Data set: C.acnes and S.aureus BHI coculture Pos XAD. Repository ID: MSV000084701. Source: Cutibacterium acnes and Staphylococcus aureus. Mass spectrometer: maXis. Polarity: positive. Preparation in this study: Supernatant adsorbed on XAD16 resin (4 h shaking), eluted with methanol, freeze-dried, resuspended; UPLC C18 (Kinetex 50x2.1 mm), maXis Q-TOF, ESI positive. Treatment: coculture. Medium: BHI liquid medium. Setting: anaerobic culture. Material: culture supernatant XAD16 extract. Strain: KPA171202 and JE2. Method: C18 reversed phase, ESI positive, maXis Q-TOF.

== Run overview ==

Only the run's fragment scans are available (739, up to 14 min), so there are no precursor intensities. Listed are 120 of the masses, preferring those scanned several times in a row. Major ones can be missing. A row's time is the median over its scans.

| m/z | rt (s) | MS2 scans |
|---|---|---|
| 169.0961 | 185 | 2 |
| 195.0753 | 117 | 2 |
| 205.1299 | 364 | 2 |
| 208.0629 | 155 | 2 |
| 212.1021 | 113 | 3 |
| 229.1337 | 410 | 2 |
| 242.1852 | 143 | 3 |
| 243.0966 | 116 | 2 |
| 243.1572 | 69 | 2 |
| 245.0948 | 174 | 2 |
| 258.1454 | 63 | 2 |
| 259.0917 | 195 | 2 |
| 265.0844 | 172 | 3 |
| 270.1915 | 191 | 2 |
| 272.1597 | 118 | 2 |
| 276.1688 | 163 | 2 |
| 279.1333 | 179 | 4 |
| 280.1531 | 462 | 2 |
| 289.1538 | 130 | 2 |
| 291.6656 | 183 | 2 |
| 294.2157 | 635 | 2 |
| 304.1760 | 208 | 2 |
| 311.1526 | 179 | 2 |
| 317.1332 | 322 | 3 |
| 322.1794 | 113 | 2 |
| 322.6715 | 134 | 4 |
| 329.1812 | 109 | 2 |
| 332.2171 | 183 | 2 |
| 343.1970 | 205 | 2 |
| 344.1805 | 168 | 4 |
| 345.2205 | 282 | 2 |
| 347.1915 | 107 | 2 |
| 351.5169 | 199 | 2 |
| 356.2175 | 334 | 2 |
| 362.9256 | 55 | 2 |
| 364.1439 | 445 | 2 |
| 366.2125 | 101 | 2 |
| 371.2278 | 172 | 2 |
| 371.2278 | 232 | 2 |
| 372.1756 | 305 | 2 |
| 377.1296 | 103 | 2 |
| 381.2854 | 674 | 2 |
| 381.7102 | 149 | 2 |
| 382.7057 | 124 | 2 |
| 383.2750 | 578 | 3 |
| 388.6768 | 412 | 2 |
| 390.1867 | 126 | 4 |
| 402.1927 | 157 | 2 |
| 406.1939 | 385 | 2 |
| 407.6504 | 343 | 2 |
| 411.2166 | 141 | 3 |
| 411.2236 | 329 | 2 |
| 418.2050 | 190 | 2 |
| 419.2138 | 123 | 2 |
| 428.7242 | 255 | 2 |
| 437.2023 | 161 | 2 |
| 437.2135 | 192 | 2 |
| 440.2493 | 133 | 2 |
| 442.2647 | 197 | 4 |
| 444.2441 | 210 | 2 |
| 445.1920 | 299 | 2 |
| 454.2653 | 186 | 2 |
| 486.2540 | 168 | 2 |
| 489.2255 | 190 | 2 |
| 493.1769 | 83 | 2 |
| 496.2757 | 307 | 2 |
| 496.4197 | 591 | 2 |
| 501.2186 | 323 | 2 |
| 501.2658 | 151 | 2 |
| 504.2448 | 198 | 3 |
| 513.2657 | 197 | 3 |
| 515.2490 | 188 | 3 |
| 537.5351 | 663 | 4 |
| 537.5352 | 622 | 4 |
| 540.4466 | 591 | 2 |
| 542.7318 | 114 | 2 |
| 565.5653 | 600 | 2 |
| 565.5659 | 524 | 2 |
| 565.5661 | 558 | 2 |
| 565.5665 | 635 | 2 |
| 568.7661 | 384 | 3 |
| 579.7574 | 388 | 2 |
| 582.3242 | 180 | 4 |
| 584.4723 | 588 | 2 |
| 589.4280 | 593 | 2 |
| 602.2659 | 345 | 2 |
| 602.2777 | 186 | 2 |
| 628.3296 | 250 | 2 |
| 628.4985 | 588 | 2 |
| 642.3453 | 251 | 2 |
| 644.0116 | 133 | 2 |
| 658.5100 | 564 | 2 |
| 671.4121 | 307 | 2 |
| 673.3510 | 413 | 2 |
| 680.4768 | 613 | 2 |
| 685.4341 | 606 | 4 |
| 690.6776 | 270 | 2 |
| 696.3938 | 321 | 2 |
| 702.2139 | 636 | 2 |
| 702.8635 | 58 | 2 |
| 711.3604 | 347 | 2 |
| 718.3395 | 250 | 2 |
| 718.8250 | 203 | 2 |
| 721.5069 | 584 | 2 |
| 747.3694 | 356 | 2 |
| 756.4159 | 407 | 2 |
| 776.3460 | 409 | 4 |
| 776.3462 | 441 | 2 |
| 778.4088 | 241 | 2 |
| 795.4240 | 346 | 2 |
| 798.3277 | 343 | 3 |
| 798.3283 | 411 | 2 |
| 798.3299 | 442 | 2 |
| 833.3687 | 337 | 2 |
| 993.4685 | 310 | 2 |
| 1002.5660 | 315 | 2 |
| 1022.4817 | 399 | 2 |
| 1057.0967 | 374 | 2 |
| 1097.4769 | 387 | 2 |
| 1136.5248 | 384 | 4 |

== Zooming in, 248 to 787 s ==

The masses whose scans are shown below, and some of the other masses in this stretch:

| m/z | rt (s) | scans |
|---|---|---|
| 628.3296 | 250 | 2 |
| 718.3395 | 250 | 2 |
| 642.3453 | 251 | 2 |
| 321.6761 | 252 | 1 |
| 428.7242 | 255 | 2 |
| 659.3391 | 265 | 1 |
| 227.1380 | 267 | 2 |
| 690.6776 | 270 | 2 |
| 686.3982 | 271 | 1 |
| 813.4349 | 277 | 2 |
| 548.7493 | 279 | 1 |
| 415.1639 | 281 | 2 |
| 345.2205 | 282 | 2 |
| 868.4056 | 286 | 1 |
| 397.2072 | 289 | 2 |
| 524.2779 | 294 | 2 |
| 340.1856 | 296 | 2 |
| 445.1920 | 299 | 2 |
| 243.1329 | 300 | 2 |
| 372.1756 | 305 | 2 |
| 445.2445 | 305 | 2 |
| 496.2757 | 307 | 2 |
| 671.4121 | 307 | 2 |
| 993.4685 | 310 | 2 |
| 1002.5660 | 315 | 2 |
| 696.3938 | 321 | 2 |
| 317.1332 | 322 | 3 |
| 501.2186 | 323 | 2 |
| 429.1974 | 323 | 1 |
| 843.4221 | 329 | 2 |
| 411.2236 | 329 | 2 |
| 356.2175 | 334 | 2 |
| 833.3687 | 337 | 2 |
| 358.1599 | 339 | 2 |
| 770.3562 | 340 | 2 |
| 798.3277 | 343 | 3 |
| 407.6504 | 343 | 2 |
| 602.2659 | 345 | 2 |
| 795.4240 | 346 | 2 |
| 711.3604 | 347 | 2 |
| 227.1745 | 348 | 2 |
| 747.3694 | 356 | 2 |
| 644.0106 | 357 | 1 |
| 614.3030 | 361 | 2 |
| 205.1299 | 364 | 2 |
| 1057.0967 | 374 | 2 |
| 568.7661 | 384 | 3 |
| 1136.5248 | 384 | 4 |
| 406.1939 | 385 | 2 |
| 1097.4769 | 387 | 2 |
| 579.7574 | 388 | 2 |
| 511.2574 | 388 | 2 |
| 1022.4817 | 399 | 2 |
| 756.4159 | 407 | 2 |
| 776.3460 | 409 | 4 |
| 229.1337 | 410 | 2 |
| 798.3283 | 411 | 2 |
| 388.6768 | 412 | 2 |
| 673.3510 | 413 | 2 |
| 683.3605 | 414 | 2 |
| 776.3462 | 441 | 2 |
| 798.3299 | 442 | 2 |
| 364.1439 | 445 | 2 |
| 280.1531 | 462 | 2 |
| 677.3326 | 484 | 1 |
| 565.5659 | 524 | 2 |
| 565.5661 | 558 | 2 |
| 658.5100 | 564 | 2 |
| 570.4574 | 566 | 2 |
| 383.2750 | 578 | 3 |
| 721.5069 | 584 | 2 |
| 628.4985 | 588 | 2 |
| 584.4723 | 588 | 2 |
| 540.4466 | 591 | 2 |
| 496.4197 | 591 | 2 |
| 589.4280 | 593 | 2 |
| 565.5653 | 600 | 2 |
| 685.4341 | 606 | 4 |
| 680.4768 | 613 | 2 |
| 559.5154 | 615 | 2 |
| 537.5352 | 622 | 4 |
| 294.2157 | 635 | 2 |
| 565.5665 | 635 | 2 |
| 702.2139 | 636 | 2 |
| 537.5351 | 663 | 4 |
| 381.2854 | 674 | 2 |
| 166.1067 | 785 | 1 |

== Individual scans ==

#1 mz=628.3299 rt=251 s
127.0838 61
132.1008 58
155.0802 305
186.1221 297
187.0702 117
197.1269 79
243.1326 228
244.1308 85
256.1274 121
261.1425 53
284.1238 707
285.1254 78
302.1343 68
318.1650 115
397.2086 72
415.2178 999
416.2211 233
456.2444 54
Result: Ion C27H46N7O10+, likely [M+H]+ of C27H45N7O10; structure open.
Ranked candidates for C27H45N7O10 [M+H]+:
CCC(C)C(NC(=O)C(CCC(=O)O)NC(=O)CNC(=O)C1CCCN1C(=O)C(NC(=O)C(N)CC(N)=O)C(C)C)C(=O)O (in silico): 0.08
CC(C)CC(NC(=O)C(CCC(=O)O)NC(=O)CNC(=O)C1CCCN1C(=O)C(NC(=O)C(N)CC(N)=O)C(C)C)C(=O)O (in silico): 0.03
not listed: 0.89
Assigned peaks:
456.2444 = C20H34N5O7+
415.2178 = C18H31N4O7+
256.1274 = C11H18N3O4+
243.1326 = C11H19N2O4+
197.1269 = C10H17N2O2+
187.0702 = C7H11N2O4+
155.0802 = C7H11N2O2+
132.1008 = C6H14NO2+

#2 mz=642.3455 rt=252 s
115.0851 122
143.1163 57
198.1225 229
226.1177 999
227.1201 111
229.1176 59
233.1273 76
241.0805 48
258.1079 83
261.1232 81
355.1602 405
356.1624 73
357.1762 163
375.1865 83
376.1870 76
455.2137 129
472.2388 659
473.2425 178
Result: Ion C28H48N7O10+, likely [M+H]+ of C28H47N7O10; structure open.
Ranked candidates for C28H47N7O10 [M+H]+:
CCC(C)C(NC(=O)CN)C(=O)N1CCCC1C(=O)NC(CCC(N)=O)C(=O)NC(CCC(=O)O)C(=O)NC(C(=O)O)C(C)C (in silico): 0.10
not listed: 0.90
Assigned peaks:
472.2388 = C20H34N5O8+
375.1865 = C15H27N4O7+
261.1232 = C14H17N2O3+
241.0805 = C10H13N2O5+
233.1273 = C13H17N2O2+
226.1177 = C10H16N3O3+
198.1225 = C9H16N3O2+

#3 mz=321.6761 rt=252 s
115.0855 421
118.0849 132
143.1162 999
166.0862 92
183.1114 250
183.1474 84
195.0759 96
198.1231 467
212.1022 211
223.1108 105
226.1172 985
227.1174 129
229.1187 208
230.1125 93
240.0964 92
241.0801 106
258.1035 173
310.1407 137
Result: Small ions: 118.0849 C5H12NO2+, 115.0855 C5H11N2O+. Formula: undetermined. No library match.

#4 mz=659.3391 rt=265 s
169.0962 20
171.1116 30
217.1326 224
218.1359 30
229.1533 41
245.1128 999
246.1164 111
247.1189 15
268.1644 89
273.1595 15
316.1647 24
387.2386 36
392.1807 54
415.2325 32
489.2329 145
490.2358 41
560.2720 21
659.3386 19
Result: [M+H]+ of C32H46N6O9; probably CC(NC(=O)C(N)C(C)C)C(=O)N1CCCC1C(=O)NC(Cc1ccccc1)C(=O)N1CCCC1C(=O)NC(CCC(=O)O)C(=O)O or a near isomer. Likely class: Carboxylic acids and derivatives.
Assigned peaks:
659.3386 = C32H47N6O9+ precursor
489.2329 = C24H33N4O7+
392.1807 = C19H26N3O6+
268.1644 = C13H22N3O3+
229.1533 = C11H21N2O3+
217.1326 = C13H17N2O+

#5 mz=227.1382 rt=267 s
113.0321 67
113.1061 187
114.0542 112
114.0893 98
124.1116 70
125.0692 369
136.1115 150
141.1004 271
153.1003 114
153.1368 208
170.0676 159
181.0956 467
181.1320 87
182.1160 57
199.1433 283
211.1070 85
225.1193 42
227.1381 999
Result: Ion C11H19N2O3+, likely [M+H]+ of C11H18N2O3; structure open. Likely class: Carboxylic acids and derivatives.
Assigned peaks:
227.1381 = C11H19N2O3+ precursor
211.1070 = C10H15N2O3+ (loss of CH4)
199.1433 = C10H19N2O2+ (loss of CO)
182.1160 = C10H16NO2+ (loss of CH3NO)
181.1320 = C10H17N2O+ (loss of CH2O2)
181.0956 = C9H13N2O2+ (loss of C2H6O)
170.0676 = C7H10N2O3+•
136.1115 = C9H14N+ (loss of C2H5NO3)
124.1116 = C8H14N+
114.0542 = C5H8NO2+
113.1061 = C6H13N2+

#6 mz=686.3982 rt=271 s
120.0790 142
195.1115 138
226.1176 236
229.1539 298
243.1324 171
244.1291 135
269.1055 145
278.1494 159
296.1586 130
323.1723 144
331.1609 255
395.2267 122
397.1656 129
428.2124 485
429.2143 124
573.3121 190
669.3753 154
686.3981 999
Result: Ion C33H52N9O7+, likely [M+H]+ of C33H51N9O7; structure open.
Ranked candidates for C33H51N9O7 [M+H]+:
CCC(C)C(NC(=O)C1CCCN1C(=O)C(Cc1ccccc1)NC(=O)C1CCCN1C(=O)CNC(=O)C(N)CCCNC(=N)N)C(=O)O: 0.48
not listed: 0.52
Assigned peaks:
686.3981 = C33H52N9O7+ precursor
573.3121 = C27H41N8O6+
397.1656 = C23H25O6+
278.1494 = C14H20N3O3+
269.1055 = C19H13N2+
243.1324 = C11H19N2O4+
229.1539 = C11H21N2O3+
226.1176 = C10H16N3O3+
195.1115 = C10H15N2O2+

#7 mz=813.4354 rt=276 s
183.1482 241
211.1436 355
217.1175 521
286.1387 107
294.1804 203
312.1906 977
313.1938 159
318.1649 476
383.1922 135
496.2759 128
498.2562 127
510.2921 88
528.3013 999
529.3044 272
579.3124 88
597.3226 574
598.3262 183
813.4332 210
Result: Ion C36H61N8O13+, likely [M+H]+ of C36H60N8O13; structure open.
Assigned peaks:
813.4332 = C36H61N8O13+ precursor
294.1804 = C15H24N3O3+
217.1175 = C9H17N2O4+
211.1436 = C11H19N2O2+
183.1482 = C10H19N2O+

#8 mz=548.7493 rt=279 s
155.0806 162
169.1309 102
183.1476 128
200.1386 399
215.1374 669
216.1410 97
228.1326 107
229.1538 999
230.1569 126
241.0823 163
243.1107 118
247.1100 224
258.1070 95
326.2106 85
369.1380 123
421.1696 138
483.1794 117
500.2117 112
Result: Formula: undetermined. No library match.

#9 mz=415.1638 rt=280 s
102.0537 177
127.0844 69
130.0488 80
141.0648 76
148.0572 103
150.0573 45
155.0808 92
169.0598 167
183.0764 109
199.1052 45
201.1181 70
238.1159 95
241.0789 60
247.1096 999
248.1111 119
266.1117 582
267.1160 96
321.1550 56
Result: Tentative composition C17H27N4O6S+.
Ranked candidates for C17H26N4O6S [M+H]+:
CSCCC(NC(=O)C1CCCN1C(=O)CNC(=O)C1CCC(=O)N1)C(=O)O (in silico): 0.11
not listed: 0.89
Assigned peaks:
321.1550 = C15H21N4O4+ (loss of C2H6O2S)
266.1117 = C12H16N3O4+
247.1096 = C10H19N2O3S+
241.0789 = C14H13N2S+
183.0764 = C8H11N2O3+
169.0598 = C7H9N2O3+
155.0808 = C7H11N2O2+
150.0573 = C5H12NO2S+
141.0648 = C6H9N2O2+
130.0488 = C5H8NO3+
102.0537 = C4H8NO2+

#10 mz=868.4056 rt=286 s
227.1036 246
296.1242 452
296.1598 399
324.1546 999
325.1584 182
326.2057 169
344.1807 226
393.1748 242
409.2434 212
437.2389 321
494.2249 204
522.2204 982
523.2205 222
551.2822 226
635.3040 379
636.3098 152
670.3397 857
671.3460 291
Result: Tentative composition C37H58N9O15+.
Assigned peaks:
227.1036 = C11H11N6+

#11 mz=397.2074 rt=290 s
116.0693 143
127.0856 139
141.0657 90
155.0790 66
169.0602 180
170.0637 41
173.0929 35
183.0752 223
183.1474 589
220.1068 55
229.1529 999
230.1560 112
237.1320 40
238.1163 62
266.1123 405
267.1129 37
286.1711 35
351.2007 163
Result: Ion C18H29N4O6+, likely [M+H]+ of C18H28N4O6; structure open. Likely class: Polypeptides.
Ranked candidates for C18H28N4O6 [M+H]+:
CCC(C)C(NC(=O)C1CCCN1C(=O)CNC(=O)C1CCC(=O)N1)C(=O)O (in silico): 0.12
CC(C)CC(NC(=O)C1CCCN1C(=O)CNC(=O)C1CCC(=O)N1)C(=O)O (in silico): 0.06
not listed: 0.82
Assigned peaks:
351.2007 = C17H27N4O4+ (loss of CH2O2)
266.1123 = C12H16N3O4+
238.1163 = C11H16N3O3+
237.1320 = C10H21O6+
229.1529 = C11H21N2O3+
220.1068 = C11H14N3O2+
183.1474 = C10H19N2O+
183.0752 = C8H11N2O3+
169.0602 = C7H9N2O3+
141.0657 = C6H9N2O2+
127.0856 = C6H11N2O+
116.0693 = C5H10NO2+

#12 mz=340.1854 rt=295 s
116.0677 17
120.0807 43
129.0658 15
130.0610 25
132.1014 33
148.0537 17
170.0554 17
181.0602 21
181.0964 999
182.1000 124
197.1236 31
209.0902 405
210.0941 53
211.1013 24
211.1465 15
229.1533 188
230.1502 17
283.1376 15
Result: Ion C16H26N3O5+, likely [M+H]+ of C16H25N3O5; structure open.
Ranked candidates for C16H25N3O5 [M+H]+:
CCC(C)C(NC(=O)C1CCCN1C(=O)C1CCC(=O)N1)C(=O)O (in silico): 0.07
CC(C)CC(NC(=O)C1CCCN1C(=O)C1CCC(=O)N1)C(=O)O (in silico): 0.04
not listed: 0.89
Assigned peaks:
229.1533 = C11H21N2O3+
209.0902 = C10H13N2O3+
181.0964 = C9H13N2O2+
120.0807 = C8H10N+

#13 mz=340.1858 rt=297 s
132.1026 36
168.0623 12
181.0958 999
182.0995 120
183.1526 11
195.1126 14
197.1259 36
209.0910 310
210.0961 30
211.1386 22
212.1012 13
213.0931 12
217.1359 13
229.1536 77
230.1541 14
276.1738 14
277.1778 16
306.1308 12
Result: Ion C16H26N3O5+, likely [M+H]+ of C16H25N3O5; structure open.
Ranked candidates for C16H25N3O5 [M+H]+:
CCC(C)C(NC(=O)C1CCCN1C(=O)C1CCC(=O)N1)C(=O)O (in silico): 0.06
CC(C)CC(NC(=O)C1CCCN1C(=O)C1CCC(=O)N1)C(=O)O (in silico): 0.04
not listed: 0.90
Assigned peaks:
229.1536 = C11H21N2O3+
209.0910 = C10H13N2O3+
181.0958 = C9H13N2O2+

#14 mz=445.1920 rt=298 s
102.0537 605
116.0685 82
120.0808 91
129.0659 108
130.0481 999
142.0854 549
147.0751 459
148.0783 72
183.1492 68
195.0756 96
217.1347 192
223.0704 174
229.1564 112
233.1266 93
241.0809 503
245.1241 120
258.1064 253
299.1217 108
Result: Small ions: 147.0751 C5H11N2O3+, 120.0808 C8H10N+, 102.0537 C4H8NO2+. Formula: undetermined. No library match.

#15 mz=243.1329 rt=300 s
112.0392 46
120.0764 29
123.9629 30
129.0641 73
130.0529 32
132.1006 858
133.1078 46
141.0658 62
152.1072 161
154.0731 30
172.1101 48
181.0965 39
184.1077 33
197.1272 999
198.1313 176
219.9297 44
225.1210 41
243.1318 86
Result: Ion formula C11H19N2O4+; adduct and structure open. Likely class: Carboxylic acids and derivatives.
Assigned peaks:
243.1318 = C11H19N2O4+ precursor
197.1272 = C10H17N2O2+ (loss of CH2O2)
152.1072 = C9H14NO+ (loss of C2H5NO3)
141.0658 = C6H9N2O2+
132.1006 = C6H14NO2+
112.0392 = C5H6NO2+

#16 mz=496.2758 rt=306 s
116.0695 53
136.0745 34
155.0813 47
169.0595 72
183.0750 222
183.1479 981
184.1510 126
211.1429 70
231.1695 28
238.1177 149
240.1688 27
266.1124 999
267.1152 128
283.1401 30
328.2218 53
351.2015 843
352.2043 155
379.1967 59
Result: Ion C23H38N5O7+, likely [M+H]+ of C23H37N5O7; structure open. Likely class: Polypeptides.
Ranked candidates for C23H37N5O7 [M+H]+:
CCC(C)C(NC(=O)C1CCCN1C(=O)CNC(=O)C1CCC(=O)N1)C(=O)NC(C(=O)O)C(C)C (in silico): 0.15
CC(C)CC(NC(=O)C1CCCN1C(=O)CNC(=O)C1CCC(=O)N1)C(=O)NC(C(=O)O)C(C)C (in silico): 0.04
not listed: 0.81
Assigned peaks:
379.1967 = C18H27N4O5+
351.2015 = C17H27N4O4+
328.2218 = C16H30N3O4+
266.1124 = C12H16N3O4+
238.1177 = C11H16N3O3+
211.1429 = C11H19N2O2+
183.1479 = C10H19N2O+
183.0750 = C8H11N2O3+
169.0595 = C7H9N2O3+
155.0813 = C7H11N2O2+
116.0695 = C5H10NO2+

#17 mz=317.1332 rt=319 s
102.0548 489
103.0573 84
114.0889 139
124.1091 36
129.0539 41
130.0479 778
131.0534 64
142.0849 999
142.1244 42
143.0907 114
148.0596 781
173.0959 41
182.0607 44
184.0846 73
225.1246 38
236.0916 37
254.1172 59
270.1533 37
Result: Ion C13H21N2O7+, likely [M+H]+ of C13H20N2O7; structure open. Likely class: Carboxylic acids and derivatives.
Assigned peaks:
173.0959 = C12H13O+
148.0596 = C5H10NO4+
142.0849 = C7H12NO2+
129.0539 = C6H9O3+
102.0548 = C4H8NO2+

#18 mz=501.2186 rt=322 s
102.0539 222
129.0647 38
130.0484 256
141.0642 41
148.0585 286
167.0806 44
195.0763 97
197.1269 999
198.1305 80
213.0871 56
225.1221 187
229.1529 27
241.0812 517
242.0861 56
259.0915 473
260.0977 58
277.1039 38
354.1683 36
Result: Ion C21H33N4O10+, likely [M+H]+ of C21H32N4O10; structure open. Likely class: Polypeptides.
Ranked candidates for C21H32N4O10 [M+H]+:
CC(C)CC(NC(=O)C1CCC(=O)N1)C(=O)NC(CCC(=O)O)C(=O)NC(CCC(=O)O)C(=O)O (in silico): 0.08
CCC(C)C(NC(=O)C1CCC(=O)N1)C(=O)NC(CCC(=O)O)C(=O)NC(CCC(=O)O)C(=O)O (in silico): 0.07
not listed: 0.85
Assigned peaks:
259.0915 = C10H15N2O6+
241.0812 = C10H13N2O5+
225.1221 = C11H17N2O3+
213.0871 = C9H13N2O4+
197.1269 = C10H17N2O2+
195.0763 = C9H11N2O3+
167.0806 = C8H11N2O2+
102.0539 = C4H8NO2+

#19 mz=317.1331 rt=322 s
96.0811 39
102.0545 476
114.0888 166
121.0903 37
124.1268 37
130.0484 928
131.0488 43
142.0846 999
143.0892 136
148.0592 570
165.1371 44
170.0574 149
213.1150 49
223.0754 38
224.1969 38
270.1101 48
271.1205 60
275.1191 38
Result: Ion C13H21N2O7+, likely [M+H]+ of C13H20N2O7; structure open. Likely class: Carboxylic acids and derivatives.
Assigned peaks:
170.0574 = C8H10O4+•
165.1371 = C10H17N2+
148.0592 = C5H10NO4+
130.0484 = C5H8NO3+
102.0545 = C4H8NO2+

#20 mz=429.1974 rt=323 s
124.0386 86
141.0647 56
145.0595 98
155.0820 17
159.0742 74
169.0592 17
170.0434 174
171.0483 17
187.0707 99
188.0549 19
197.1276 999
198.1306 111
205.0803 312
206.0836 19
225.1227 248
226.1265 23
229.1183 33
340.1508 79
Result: Tentative composition C18H29N4O8+.
Assigned peaks:
225.1227 = C11H17N2O3+
205.0803 = C7H13N2O5+
197.1276 = C10H17N2O2+
187.0707 = C7H11N2O4+
170.0434 = C7H8NO4+
145.0595 = C5H9N2O3+
141.0647 = C6H9N2O2+
124.0386 = C6H6NO2+

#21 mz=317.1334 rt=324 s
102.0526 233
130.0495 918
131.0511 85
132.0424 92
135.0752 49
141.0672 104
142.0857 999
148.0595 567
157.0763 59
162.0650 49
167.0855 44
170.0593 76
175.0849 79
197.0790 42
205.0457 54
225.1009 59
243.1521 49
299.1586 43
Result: Ion C13H21N2O7+, likely [M+H]+ of C13H20N2O7; structure open. Likely class: Carboxylic acids and derivatives.
Assigned peaks:
205.0457 = C6H9N2O6+
197.0790 = C10H13O4+
175.0849 = C10H11N2O+
170.0593 = C11H8NO+
157.0763 = C10H9N2+
148.0595 = C5H10NO4+
142.0857 = C7H12NO2+
135.0752 = C4H11N2O3+
130.0495 = C5H8NO3+

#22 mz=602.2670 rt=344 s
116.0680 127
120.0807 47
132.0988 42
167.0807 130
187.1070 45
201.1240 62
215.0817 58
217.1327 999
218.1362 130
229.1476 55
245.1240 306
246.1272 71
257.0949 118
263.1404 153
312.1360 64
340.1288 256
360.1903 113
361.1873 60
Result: Ion C29H40N5O7S+, likely [M+H]+ of C29H39N5O7S; structure open.
Ranked candidates for C29H39N5O7S [M+H]+:
CSCCC(NC(=O)C1CCC(=O)N1)C(=O)N1CCCC1C(=O)NC(Cc1ccccc1)C(=O)N1CCCC1C(=O)O (in silico): 0.22
not listed: 0.78
Assigned peaks:
245.1240 = C9H17N4O4+
229.1476 = C10H21N4S+
217.1327 = C13H17N2O+
215.0817 = C12H11N2O2+
187.1070 = C8H15N2O3+
167.0807 = C8H11N2O2+
120.0807 = C8H10N+

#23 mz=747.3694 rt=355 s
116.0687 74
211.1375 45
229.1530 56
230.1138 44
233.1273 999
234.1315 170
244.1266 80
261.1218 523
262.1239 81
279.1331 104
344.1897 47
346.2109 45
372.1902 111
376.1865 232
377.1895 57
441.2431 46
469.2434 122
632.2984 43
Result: Ion C39H51N6O9+, likely [M+H]+ of C39H50N6O9; structure open. Likely class: Polypeptides.
Assigned peaks:
376.1865 = C19H26N3O5+
372.1902 = C20H26N3O4+
346.2109 = C19H28N3O3+
261.1218 = C14H17N2O3+
233.1273 = C13H17N2O2+
230.1138 = C9H16N3O4+
229.1530 = C11H21N2O3+

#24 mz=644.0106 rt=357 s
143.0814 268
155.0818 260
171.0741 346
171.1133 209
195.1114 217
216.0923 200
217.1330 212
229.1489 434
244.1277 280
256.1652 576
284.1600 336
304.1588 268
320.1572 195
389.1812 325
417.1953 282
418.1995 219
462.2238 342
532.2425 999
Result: Formula: undetermined. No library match.

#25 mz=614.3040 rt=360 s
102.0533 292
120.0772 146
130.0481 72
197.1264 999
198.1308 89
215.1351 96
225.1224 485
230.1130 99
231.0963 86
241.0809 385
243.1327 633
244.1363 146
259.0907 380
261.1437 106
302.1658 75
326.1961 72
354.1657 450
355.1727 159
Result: Ion formula C27H44N5O11+; adduct and structure open.
Assigned peaks:
354.1657 = C16H24N3O6+
261.1437 = C11H21N2O5+
259.0907 = C10H15N2O6+
243.1327 = C11H19N2O4+
241.0809 = C10H13N2O5+
231.0963 = C9H15N2O5+
230.1130 = C9H16N3O4+
225.1224 = C11H17N2O3+
197.1264 = C8H15N5O+•
120.0772 = C3H10N3O2+

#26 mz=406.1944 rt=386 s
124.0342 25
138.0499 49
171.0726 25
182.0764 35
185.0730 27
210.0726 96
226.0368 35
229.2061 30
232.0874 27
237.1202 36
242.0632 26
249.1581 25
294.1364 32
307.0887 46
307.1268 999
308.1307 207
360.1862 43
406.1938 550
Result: Ion C18H29N3NaO6+, likely [M+Na]+ of C18H29N3O6; structure open.
Assigned peaks:
406.1938 = C18H29N3NaO6+ precursor
360.1862 = C17H27N3NaO4+ (loss of CH2O2)
307.0887 = C12H16N2NaO6+ (loss of C6H13N)

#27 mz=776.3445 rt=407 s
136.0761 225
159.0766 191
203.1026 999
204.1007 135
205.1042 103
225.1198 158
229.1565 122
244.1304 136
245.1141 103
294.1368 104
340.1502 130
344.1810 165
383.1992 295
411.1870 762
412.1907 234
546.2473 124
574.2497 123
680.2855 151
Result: Ion C35H50N7O13+, likely [M+H]+ of C35H49N7O13; structure open. Likely class: Polypeptides.
Assigned peaks:
680.2855 = C29H42N7O12+ (loss of C6H8O)
294.1368 = C18H18N2O2+•
245.1141 = C11H13N6O+
244.1304 = C11H14N7+
204.1007 = C12H14NO2+
159.0766 = C6H11N2O3+
136.0761 = C8H10NO+

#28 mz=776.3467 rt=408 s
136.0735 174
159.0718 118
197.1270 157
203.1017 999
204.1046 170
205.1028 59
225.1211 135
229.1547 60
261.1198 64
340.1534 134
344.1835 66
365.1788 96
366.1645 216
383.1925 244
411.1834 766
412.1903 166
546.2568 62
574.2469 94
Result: Ion C35H50N7O13+, likely [M+H]+ of C35H49N7O13; structure open. Likely class: Polypeptides.
Ranked candidates for C35H49N7O13 [M+H]+:
CC(C)CC(NC(=O)C1CCC(=O)N1)C(=O)NC(CC(=O)O)C(=O)NC(C)C(=O)NC(Cc1ccc(O)cc1)C(=O)N1CCCC1C(=O)NC(CO)C(=O)O (in silico): 0.10
not listed: 0.90
Assigned peaks:
383.1925 = C17H27N4O6+
229.1547 = C11H21N2O3+
203.1017 = C8H15N2O4+
197.1270 = C10H17N2O2+

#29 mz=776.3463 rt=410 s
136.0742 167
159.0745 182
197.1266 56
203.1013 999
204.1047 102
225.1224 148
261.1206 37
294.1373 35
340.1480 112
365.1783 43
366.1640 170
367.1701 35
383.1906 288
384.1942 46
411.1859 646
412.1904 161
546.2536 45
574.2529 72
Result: Ion C35H50N7O13+, likely [M+H]+ of C35H49N7O13; structure open. Likely class: Polypeptides.
Ranked candidates for C35H49N7O13 [M+H]+:
CC(C)CC(NC(=O)C1CCC(=O)N1)C(=O)NC(CC(=O)O)C(=O)NC(C)C(=O)NC(Cc1ccc(O)cc1)C(=O)N1CCCC1C(=O)NC(CO)C(=O)O (in silico): 0.10
not listed: 0.90
Assigned peaks:
574.2529 = C32H36N3O7+
340.1480 = C15H22N3O6+
225.1224 = C11H17N2O3+
203.1013 = C8H15N2O4+

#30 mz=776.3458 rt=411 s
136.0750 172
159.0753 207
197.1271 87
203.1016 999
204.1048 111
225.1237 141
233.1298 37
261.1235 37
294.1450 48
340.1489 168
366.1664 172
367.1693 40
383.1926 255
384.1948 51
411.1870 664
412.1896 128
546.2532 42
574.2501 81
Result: Ion C35H50N7O13+, likely [M+H]+ of C35H49N7O13; structure open. Likely class: Polypeptides.
Ranked candidates for C35H49N7O13 [M+H]+:
CC(C)CC(NC(=O)C1CCC(=O)N1)C(=O)NC(CC(=O)O)C(=O)NC(C)C(=O)NC(Cc1ccc(O)cc1)C(=O)N1CCCC1C(=O)NC(CO)C(=O)O (in silico): 0.10
not listed: 0.90
Assigned peaks:
225.1237 = C11H17N2O3+
203.1016 = C8H15N2O4+
197.1271 = C10H17N2O2+
159.0753 = C6H11N2O3+
136.0750 = C8H10NO+

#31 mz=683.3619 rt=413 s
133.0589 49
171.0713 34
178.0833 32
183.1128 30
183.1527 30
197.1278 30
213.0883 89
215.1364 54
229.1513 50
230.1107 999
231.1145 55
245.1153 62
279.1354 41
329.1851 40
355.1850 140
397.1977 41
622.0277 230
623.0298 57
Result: Formula only (level 4): C38H44F2N8O2, [M+H]+.
Assigned peaks:
397.1977 = C25H27F2O2+
329.1851 = C12H22FN8O2+

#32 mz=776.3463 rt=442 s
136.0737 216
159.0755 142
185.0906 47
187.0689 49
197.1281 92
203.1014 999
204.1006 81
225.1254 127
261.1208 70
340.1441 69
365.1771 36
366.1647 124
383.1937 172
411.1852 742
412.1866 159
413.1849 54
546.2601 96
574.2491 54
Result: Ion C35H50N7O13+, likely [M+H]+ of C35H49N7O13; structure open. Likely class: Polypeptides.
Ranked candidates for C35H49N7O13 [M+H]+:
CC(C)CC(NC(=O)C1CCC(=O)N1)C(=O)NC(CC(=O)O)C(=O)NC(C)C(=O)NC(Cc1ccc(O)cc1)C(=O)N1CCCC1C(=O)NC(CO)C(=O)O (in silico): 0.10
not listed: 0.90
Assigned peaks:
204.1006 = C12H14NO2+
203.1014 = C8H15N2O4+
197.1281 = C10H17N2O2+
185.0906 = C8H13N2O3+
159.0755 = C6H11N2O3+
136.0737 = C6H8N4+•

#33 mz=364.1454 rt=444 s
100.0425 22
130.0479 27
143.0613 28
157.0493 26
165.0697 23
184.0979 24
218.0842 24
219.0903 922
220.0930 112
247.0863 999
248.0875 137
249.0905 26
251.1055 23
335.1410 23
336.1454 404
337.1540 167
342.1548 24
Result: Ion C24H18N3O+, likely [M+H]+ of C24H17N3O; structure open. Likely class: Indoles and derivatives.
Assigned peaks:
247.0863 = C16H11N2O+
219.0903 = C15H11N2+

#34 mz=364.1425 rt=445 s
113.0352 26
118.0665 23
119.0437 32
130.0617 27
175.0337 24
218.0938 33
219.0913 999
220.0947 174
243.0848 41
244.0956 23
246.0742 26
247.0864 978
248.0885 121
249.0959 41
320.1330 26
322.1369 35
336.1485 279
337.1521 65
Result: Mass differences fit CO to 336.1485. Formula: undetermined. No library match.

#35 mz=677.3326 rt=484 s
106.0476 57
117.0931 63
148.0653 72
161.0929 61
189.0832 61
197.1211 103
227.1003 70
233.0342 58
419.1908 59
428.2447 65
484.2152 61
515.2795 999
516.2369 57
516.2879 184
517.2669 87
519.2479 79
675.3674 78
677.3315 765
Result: Tentative composition C37H46FN4O7+.
Ranked candidates for C37H45FN4O7 [M+H]+:
O=C(CCc1ccc(CCN2CCCN(c3nc4ccccc4n3Cc3ccc(F)cc3)CCC2)cc1)OC1OC(CO)C(O)C(O)C1O (in silico): 0.11
not listed: 0.89
Assigned peaks:
677.3315 = C37H46FN4O7+ precursor
515.2795 = C31H36FN4O2+
197.1211 = C11H16FNO+•

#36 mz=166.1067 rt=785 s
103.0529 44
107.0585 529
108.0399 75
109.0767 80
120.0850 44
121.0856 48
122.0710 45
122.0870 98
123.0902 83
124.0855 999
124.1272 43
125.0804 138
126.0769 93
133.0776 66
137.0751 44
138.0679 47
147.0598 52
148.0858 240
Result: Formula: undetermined. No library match.

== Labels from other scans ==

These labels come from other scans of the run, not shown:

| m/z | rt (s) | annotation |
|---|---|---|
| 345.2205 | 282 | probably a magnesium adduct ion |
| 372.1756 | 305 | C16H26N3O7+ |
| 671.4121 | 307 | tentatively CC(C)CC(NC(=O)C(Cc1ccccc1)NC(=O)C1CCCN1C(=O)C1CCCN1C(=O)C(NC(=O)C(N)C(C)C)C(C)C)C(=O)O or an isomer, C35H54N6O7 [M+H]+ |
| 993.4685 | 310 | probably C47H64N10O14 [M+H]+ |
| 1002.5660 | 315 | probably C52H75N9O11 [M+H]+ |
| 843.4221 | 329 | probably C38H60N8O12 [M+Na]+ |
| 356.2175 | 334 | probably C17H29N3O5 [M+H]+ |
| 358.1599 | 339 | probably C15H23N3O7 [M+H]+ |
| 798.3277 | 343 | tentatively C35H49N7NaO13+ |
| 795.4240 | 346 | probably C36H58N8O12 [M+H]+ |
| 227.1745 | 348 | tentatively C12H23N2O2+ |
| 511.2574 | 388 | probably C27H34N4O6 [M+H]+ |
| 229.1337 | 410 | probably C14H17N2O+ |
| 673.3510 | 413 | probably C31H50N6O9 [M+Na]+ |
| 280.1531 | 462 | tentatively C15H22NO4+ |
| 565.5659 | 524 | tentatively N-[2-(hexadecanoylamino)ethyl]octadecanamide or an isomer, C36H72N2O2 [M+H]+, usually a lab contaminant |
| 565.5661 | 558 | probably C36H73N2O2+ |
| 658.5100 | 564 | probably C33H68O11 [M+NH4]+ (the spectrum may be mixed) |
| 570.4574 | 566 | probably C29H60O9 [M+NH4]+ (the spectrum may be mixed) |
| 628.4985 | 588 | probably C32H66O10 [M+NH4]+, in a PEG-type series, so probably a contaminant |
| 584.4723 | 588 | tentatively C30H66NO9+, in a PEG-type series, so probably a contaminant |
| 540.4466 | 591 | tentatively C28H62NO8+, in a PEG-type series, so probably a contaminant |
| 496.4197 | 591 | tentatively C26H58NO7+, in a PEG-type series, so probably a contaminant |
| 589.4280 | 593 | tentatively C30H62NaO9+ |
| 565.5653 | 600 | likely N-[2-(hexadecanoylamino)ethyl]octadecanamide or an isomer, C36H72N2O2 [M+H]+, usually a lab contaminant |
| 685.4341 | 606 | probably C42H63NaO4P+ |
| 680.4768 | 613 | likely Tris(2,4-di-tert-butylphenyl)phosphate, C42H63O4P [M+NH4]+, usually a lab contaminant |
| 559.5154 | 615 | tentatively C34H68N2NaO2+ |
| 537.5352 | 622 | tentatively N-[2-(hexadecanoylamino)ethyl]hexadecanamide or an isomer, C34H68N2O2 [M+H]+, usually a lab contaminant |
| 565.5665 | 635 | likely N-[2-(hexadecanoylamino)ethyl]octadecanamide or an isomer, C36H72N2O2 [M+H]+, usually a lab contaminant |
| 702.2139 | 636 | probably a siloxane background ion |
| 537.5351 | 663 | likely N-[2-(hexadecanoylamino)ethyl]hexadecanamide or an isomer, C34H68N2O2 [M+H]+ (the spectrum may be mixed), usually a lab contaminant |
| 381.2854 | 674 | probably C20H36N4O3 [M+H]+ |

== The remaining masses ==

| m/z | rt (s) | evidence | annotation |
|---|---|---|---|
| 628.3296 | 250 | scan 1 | probably C27H45N7O10 [M+H]+ |
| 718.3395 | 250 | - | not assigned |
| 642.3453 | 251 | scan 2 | probably C28H47N7O10 [M+H]+ |
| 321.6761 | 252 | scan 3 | not assigned |
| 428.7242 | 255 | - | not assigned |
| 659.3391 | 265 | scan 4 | likely CC(NC(=O)C(N)C(C)C)C(=O)N1CCCC1C(=O)NC(Cc1ccccc1)C(=O)N1CCCC1C(=O)NC(CCC(=O)O)C(=O)O or an isomer, C32H46N6O9 [M+H]+ |
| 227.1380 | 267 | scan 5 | probably C11H18N2O3 [M+H]+ |
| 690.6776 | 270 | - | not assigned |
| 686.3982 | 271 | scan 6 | probably C33H51N9O7 [M+H]+ |
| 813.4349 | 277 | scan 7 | probably C36H60N8O13 [M+H]+ |
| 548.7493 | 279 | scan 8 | not assigned |
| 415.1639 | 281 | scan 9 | tentatively C17H27N4O6S+ |
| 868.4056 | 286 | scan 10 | tentatively C37H58N9O15+ |
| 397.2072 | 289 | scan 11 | probably C18H28N4O6 [M+H]+ |
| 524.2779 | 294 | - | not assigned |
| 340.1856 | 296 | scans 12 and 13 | probably C16H25N3O5 [M+H]+ |
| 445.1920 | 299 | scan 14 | not assigned |
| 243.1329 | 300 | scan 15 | C11H19N2O4+ |
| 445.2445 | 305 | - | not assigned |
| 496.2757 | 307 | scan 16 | probably C23H37N5O7 [M+H]+ |
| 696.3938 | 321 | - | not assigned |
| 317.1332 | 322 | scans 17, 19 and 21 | probably C13H20N2O7 [M+H]+ |
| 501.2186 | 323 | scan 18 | probably C21H32N4O10 [M+H]+ |
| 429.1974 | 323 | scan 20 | tentatively C18H29N4O8+ |
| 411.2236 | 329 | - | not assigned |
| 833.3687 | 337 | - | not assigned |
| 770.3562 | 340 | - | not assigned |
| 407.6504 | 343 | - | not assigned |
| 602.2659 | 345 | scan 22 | probably C29H39N5O7S [M+H]+ |
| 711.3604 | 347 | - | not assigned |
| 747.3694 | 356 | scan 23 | probably C39H50N6O9 [M+H]+ |
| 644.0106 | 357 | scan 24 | not assigned |
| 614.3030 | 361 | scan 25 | C27H44N5O11+ |
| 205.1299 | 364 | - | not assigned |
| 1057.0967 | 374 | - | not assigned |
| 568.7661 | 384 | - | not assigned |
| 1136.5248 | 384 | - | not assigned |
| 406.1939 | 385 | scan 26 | probably C18H29N3O6 [M+Na]+ |
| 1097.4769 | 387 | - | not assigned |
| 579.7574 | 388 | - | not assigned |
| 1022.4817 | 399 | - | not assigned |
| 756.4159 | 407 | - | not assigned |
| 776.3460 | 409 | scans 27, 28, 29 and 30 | probably C35H49N7O13 [M+H]+ |
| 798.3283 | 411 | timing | probably [M+Na]+ of the molecule that gives 776.3460 (C35H49N7O13) |
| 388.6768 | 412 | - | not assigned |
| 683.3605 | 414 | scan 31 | probably C38H44F2N8O2 [M+H]+ |
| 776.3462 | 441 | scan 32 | probably C35H49N7O13 [M+H]+ |
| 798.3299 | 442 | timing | probably [M+Na]+ of the molecule that gives 776.3462 (C35H49N7O13) |
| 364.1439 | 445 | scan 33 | probably C24H17N3O [M+H]+ |
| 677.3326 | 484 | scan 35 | tentatively C37H46FN4O7+ |
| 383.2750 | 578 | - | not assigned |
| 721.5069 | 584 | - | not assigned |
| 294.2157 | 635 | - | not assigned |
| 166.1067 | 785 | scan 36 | not assigned |

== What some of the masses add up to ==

- At 409 s, 2 masses probably come from one molecule, C35H49N7O13: 776.3460 [M+H]+ and 798.3283 [M+Na]+.
- At 441 s, 2 masses probably come from one molecule, C35H49N7O13: 776.3462 [M+H]+ and 798.3299 [M+Na]+.